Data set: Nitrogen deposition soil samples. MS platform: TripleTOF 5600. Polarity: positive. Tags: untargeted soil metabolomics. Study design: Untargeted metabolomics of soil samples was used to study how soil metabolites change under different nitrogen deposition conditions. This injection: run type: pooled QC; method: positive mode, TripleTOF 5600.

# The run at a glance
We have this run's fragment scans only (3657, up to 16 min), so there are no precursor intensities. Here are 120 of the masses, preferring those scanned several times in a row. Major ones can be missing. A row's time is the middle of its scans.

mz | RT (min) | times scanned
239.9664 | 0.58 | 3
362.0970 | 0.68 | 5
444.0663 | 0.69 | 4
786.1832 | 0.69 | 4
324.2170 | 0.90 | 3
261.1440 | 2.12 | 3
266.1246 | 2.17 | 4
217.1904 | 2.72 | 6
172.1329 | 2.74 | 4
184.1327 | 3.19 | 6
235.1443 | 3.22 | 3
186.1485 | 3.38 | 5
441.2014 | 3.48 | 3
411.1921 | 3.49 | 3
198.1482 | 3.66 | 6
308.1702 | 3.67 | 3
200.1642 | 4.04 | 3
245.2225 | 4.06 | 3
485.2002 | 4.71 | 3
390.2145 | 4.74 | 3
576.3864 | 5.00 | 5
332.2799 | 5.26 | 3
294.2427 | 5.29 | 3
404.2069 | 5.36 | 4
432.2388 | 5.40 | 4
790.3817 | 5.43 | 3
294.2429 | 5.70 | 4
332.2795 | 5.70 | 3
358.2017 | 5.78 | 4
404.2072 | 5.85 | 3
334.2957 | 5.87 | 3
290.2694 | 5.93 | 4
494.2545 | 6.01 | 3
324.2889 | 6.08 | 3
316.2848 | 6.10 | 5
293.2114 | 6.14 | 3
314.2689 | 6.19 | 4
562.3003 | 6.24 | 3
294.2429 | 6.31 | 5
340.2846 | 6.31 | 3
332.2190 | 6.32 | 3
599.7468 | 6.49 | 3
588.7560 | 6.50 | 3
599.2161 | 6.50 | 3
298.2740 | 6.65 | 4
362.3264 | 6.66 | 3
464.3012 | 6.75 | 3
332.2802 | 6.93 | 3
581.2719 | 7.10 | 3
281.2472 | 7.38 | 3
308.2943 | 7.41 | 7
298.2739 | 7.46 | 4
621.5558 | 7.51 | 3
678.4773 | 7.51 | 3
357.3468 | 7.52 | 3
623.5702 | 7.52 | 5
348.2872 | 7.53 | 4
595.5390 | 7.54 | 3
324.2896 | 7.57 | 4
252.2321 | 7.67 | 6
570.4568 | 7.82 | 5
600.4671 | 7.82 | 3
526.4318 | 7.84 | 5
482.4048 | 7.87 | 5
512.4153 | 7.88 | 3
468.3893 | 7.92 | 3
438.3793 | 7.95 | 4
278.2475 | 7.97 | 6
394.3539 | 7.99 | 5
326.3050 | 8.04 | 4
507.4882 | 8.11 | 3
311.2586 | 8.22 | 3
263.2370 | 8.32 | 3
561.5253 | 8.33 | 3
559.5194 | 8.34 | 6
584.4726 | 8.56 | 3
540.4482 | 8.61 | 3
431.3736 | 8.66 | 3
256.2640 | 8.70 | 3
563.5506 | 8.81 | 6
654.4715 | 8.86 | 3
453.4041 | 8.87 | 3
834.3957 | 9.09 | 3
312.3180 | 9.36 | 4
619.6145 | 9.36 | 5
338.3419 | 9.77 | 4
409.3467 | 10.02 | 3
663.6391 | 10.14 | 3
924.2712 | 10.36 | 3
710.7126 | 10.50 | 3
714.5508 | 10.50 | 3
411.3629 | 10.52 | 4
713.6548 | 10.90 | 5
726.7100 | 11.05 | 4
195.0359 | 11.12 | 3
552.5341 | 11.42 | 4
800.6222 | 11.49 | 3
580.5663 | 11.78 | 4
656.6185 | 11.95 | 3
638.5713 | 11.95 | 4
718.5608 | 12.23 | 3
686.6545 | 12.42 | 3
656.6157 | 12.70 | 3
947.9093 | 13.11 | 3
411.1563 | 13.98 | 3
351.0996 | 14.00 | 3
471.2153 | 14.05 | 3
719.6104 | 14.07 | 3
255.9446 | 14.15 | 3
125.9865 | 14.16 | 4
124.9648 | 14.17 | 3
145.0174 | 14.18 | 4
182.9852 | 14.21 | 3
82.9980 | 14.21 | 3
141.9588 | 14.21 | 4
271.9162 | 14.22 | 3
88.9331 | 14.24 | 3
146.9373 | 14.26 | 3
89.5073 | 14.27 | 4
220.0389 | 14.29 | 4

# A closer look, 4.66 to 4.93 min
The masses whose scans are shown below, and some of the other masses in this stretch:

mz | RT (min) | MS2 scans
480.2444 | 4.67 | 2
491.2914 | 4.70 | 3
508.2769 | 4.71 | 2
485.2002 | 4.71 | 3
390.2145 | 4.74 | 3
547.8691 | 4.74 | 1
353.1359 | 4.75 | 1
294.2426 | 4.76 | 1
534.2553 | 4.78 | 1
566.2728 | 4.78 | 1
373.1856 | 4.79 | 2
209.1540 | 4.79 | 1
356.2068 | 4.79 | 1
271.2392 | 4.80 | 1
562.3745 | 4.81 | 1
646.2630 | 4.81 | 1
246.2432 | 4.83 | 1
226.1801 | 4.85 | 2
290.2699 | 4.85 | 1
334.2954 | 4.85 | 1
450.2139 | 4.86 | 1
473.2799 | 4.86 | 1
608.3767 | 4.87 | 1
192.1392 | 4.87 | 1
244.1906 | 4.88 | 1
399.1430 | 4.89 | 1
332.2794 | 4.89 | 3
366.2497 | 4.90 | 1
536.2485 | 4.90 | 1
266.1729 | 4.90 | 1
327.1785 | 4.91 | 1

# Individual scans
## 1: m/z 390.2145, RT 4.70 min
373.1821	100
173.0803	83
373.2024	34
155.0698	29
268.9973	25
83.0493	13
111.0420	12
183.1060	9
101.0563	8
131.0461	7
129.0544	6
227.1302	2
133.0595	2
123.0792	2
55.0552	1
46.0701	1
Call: Ion formula C18H32NO8+; adduct and structure open. A better scan would help confirm this.

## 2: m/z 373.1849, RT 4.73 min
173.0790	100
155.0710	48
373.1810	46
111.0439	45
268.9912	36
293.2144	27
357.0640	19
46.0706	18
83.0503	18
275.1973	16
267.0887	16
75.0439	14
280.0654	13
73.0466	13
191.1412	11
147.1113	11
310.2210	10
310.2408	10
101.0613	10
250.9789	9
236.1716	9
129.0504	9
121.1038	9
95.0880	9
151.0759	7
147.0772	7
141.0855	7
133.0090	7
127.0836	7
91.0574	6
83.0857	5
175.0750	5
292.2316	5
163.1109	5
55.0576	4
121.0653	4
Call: Ion formula C18H29O8+; adduct and structure open. Another ion of the same compound would help confirm this.

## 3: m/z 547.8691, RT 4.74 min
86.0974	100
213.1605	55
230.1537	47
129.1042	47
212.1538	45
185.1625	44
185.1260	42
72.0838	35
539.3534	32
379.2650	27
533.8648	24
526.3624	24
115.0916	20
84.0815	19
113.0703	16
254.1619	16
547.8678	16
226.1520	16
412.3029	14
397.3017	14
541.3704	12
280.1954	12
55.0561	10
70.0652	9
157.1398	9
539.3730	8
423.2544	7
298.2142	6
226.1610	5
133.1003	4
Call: By mass alone: 86.0974 C5H12N+, 84.0815 C5H10N+, 70.0652 C4H8N+. Possible markers: 86.0974 (leucine or isoleucine immonium), 84.0815 (lysine or pipecolate immonium). No formula scored well. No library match.

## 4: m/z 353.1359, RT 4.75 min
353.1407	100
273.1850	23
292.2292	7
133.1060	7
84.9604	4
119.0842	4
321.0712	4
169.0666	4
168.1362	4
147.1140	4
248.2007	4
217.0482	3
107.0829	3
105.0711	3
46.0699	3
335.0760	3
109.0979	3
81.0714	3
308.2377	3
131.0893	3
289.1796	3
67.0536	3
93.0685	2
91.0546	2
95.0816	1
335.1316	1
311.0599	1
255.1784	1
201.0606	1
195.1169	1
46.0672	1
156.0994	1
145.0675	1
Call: By mass alone: 105.0711 C8H9+, 91.0546 C7H7+. No formula scored well. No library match.

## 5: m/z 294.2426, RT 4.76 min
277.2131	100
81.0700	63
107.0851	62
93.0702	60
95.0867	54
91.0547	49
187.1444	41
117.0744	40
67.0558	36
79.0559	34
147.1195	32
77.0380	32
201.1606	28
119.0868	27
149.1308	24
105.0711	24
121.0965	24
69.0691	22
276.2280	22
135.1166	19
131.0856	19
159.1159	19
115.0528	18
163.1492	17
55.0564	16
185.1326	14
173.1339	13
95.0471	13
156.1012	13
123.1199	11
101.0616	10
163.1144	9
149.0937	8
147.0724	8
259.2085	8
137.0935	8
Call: Ion formula C18H32NO2+; adduct and structure open.

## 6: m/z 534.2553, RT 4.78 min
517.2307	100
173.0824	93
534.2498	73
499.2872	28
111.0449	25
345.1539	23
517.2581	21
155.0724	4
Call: Losses from the precursor: NH3 to 517.2307. By mass alone: 111.0449 C6H7O2+. Formula candidates: C30H39ClF2NO3+ 0.15; C33H38ClFNO2+ 0.11. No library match.

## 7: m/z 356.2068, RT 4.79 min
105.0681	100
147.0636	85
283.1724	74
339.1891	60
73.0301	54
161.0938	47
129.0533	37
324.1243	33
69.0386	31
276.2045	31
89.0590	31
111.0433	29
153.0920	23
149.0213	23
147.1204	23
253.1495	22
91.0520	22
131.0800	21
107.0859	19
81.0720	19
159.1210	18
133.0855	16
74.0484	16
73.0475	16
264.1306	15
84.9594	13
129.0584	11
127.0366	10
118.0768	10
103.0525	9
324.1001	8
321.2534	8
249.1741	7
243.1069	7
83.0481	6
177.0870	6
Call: Best ion formula, uncertain: C18H30NO6+. Some main peaks are unassigned, so the spectrum may be mixed.

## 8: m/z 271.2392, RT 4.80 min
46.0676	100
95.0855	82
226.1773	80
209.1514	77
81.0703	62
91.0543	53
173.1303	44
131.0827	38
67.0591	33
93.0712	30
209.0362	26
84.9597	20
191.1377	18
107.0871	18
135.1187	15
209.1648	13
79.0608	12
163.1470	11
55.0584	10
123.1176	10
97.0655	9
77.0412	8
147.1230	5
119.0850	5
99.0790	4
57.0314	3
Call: By mass alone: 123.1176 C9H15+, 97.0655 C6H9O+, 95.0855 C7H11+, 81.0703 C6H9+. No formula scored well. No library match.

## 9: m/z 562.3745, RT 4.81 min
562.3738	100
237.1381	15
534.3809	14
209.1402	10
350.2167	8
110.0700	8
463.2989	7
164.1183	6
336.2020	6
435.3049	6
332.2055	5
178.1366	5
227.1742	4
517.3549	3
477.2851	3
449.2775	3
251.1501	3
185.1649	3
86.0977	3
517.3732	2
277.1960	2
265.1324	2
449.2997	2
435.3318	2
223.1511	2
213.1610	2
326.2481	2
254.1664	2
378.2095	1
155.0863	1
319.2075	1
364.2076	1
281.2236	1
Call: Best ion formula, uncertain: C28H48N7O5+. A better scan would help confirm this. Estimated probability 0.71.
Annotated peaks:
  155.0863 = C12H11+
  164.1183 = C9H14N3+
  178.1366 = C12H18O+•
  185.1649 = C10H21N2O+
  209.1402 = C10H17N4O+
  213.1610 = C11H21N2O2+
  223.1511 = C6H19N6O3+
  237.1381 = C16H17N2+
  251.1501 = C12H19N4O2+
  254.1664 = C16H20N3+
  277.1960 = C21H25+
  319.2075 = C12H27N6O4+
  326.2481 = C22H32NO+
  332.2055 = C12H26N7O4+
  336.2020 = C16H26N5O3+
  364.2076 = C16H26N7O3+
  449.2775 = C23H37N4O5+
  517.3732 = C27H47N7O3+•
  562.3738 = C28H48N7O5+ (precursor)

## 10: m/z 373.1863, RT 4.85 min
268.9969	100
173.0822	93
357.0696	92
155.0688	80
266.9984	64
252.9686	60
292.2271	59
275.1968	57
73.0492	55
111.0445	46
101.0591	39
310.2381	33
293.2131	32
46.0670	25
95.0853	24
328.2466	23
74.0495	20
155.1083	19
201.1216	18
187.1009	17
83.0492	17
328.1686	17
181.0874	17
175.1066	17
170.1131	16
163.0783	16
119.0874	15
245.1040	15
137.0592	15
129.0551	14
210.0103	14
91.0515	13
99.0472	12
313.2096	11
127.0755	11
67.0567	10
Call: By mass alone: 95.0853 C7H11+. No formula scored well. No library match.

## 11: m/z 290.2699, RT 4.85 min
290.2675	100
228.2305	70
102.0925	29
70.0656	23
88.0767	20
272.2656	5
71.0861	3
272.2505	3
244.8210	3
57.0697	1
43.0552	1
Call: Ion formula C16H36NO3+; adduct and structure open. Estimated probability 1.00. Likely class: Organonitrogen compounds.
Annotated peaks:
  70.0656 = C4H8N+
  88.0767 = C4H10NO+
  102.0925 = C5H12NO+
  290.2675 = C16H36NO3+ (precursor)

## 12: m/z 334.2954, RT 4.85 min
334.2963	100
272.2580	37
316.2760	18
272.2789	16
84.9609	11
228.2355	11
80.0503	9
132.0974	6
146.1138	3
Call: Best ion formula, uncertain: C18H40NO4+.

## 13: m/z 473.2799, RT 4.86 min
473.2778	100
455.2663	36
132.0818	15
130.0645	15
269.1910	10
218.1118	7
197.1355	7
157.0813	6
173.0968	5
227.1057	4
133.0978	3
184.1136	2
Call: [M+H]+ of C30H36N2O3; best candidate, uncertain: cortistatin A, CN(C)C1CC23CCC4(O2)C(=CCC2(C)C(c5ccc6ccncc6c5)CCC42)C=C3C(O)C1O. Estimated probability 0.70.
Annotated peaks:
  130.0645 = C9H8N+
  132.0818 = C9H10N+
  133.0978 = C5H13N2O2+
  173.0968 = C12H13O+
  227.1057 = C15H15O2+
  269.1910 = C19H25O+
  455.2663 = C30H35N2O2+ (loss of H2O)
  473.2778 = C30H37N2O3+ (precursor)
Structure candidates for C30H36N2O3 [M+H]+, most likely first:
  cortistatin A, CN(C)C1CC23CCC4(O2)C(=CCC2(C)C(c5ccc6ccncc6c5)CCC42)C=C3C(O)C1O, p=0.70
  other, p=0.30

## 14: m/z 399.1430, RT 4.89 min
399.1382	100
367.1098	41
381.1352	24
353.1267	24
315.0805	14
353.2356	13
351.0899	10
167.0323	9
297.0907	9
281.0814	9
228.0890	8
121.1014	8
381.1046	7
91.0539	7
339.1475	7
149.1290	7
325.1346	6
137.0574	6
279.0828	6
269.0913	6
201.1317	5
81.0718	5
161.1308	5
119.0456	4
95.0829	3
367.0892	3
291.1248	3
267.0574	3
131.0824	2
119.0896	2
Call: By mass alone: 121.1014 C9H13+, 91.0539 C7H7+. Possible markers: 91.0539 (benzyl or tropylium). No formula scored well. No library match.

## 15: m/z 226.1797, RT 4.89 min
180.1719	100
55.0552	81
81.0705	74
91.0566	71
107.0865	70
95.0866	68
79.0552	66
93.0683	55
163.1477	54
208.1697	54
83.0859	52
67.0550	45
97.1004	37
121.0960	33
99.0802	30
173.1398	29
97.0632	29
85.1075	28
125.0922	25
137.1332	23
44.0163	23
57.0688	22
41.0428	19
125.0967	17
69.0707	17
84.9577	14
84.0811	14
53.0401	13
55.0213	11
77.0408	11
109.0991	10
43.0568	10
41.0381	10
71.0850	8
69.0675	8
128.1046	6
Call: Ion formula C13H24NO2+; adduct and structure open. Estimated probability 1.00.
Annotated peaks:
  41.0381 = C3H5+
  55.0552 = C4H7+
  57.0688 = C4H9+
  67.0550 = C5H7+
  69.0707 = C5H9+
  71.0850 = C5H11+
  79.0552 = C6H7+
  81.0705 = C6H9+
  83.0859 = C6H11+
  84.0811 = C5H10N+
  95.0866 = C7H11+
  97.1004 = C7H13+
  99.0802 = C6H11O+
  107.0865 = C8H11+
  125.0967 = C8H13O+
  137.1332 = C10H17+ (loss of C3H7NO2)
  163.1477 = C12H19+ (loss of CH5NO2)
  208.1697 = C13H22NO+ (loss of H2O)

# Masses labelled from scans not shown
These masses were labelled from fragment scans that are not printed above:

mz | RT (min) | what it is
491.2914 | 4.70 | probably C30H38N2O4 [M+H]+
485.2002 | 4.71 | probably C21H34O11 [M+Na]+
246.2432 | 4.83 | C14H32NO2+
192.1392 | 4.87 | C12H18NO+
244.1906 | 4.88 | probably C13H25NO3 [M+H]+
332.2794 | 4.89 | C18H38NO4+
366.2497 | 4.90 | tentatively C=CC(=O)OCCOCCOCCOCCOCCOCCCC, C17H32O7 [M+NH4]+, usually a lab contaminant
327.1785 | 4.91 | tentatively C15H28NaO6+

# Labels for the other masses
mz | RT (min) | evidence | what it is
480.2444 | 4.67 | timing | probably [M+NH4]+ of the molecule that gives 485.2002 (C21H34O11)
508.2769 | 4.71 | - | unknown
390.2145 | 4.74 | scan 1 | probably C18H32NO8+
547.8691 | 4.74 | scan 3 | unknown
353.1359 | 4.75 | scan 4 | unknown
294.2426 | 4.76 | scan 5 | probably C18H32NO2+
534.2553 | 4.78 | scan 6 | unknown
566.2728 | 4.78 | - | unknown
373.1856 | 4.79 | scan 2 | probably C18H29O8+
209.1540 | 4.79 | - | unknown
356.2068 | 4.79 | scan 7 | tentatively C18H30NO6+ (the spectrum may be mixed)
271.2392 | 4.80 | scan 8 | unknown
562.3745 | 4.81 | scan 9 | tentatively C28H48N7O5+
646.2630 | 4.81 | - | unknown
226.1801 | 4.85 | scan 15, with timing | probably [M+H-H2O]+ of the molecule that gives 244.1906 (C13H25NO3)
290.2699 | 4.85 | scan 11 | C16H36NO3+
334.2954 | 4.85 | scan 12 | tentatively C18H40NO4+
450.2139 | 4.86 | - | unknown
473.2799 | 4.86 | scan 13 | tentatively cortistatin A, C30H36N2O3 [M+H]+
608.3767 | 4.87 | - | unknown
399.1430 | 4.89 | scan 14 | unknown
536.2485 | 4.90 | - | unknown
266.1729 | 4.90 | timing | probably [M+Na]+ of the molecule that gives 244.1906 (C13H25NO3)

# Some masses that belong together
- At 4.71 min, 2 masses probably come from one molecule, C21H34O11: 485.2002 [M+Na]+ and 480.2444 [M+NH4]+.
- At 4.88 min, 3 masses probably come from one molecule, C13H25NO3: 244.1906 [M+H]+, 266.1729 [M+Na]+ and 226.1801 [M+H-H2O]+.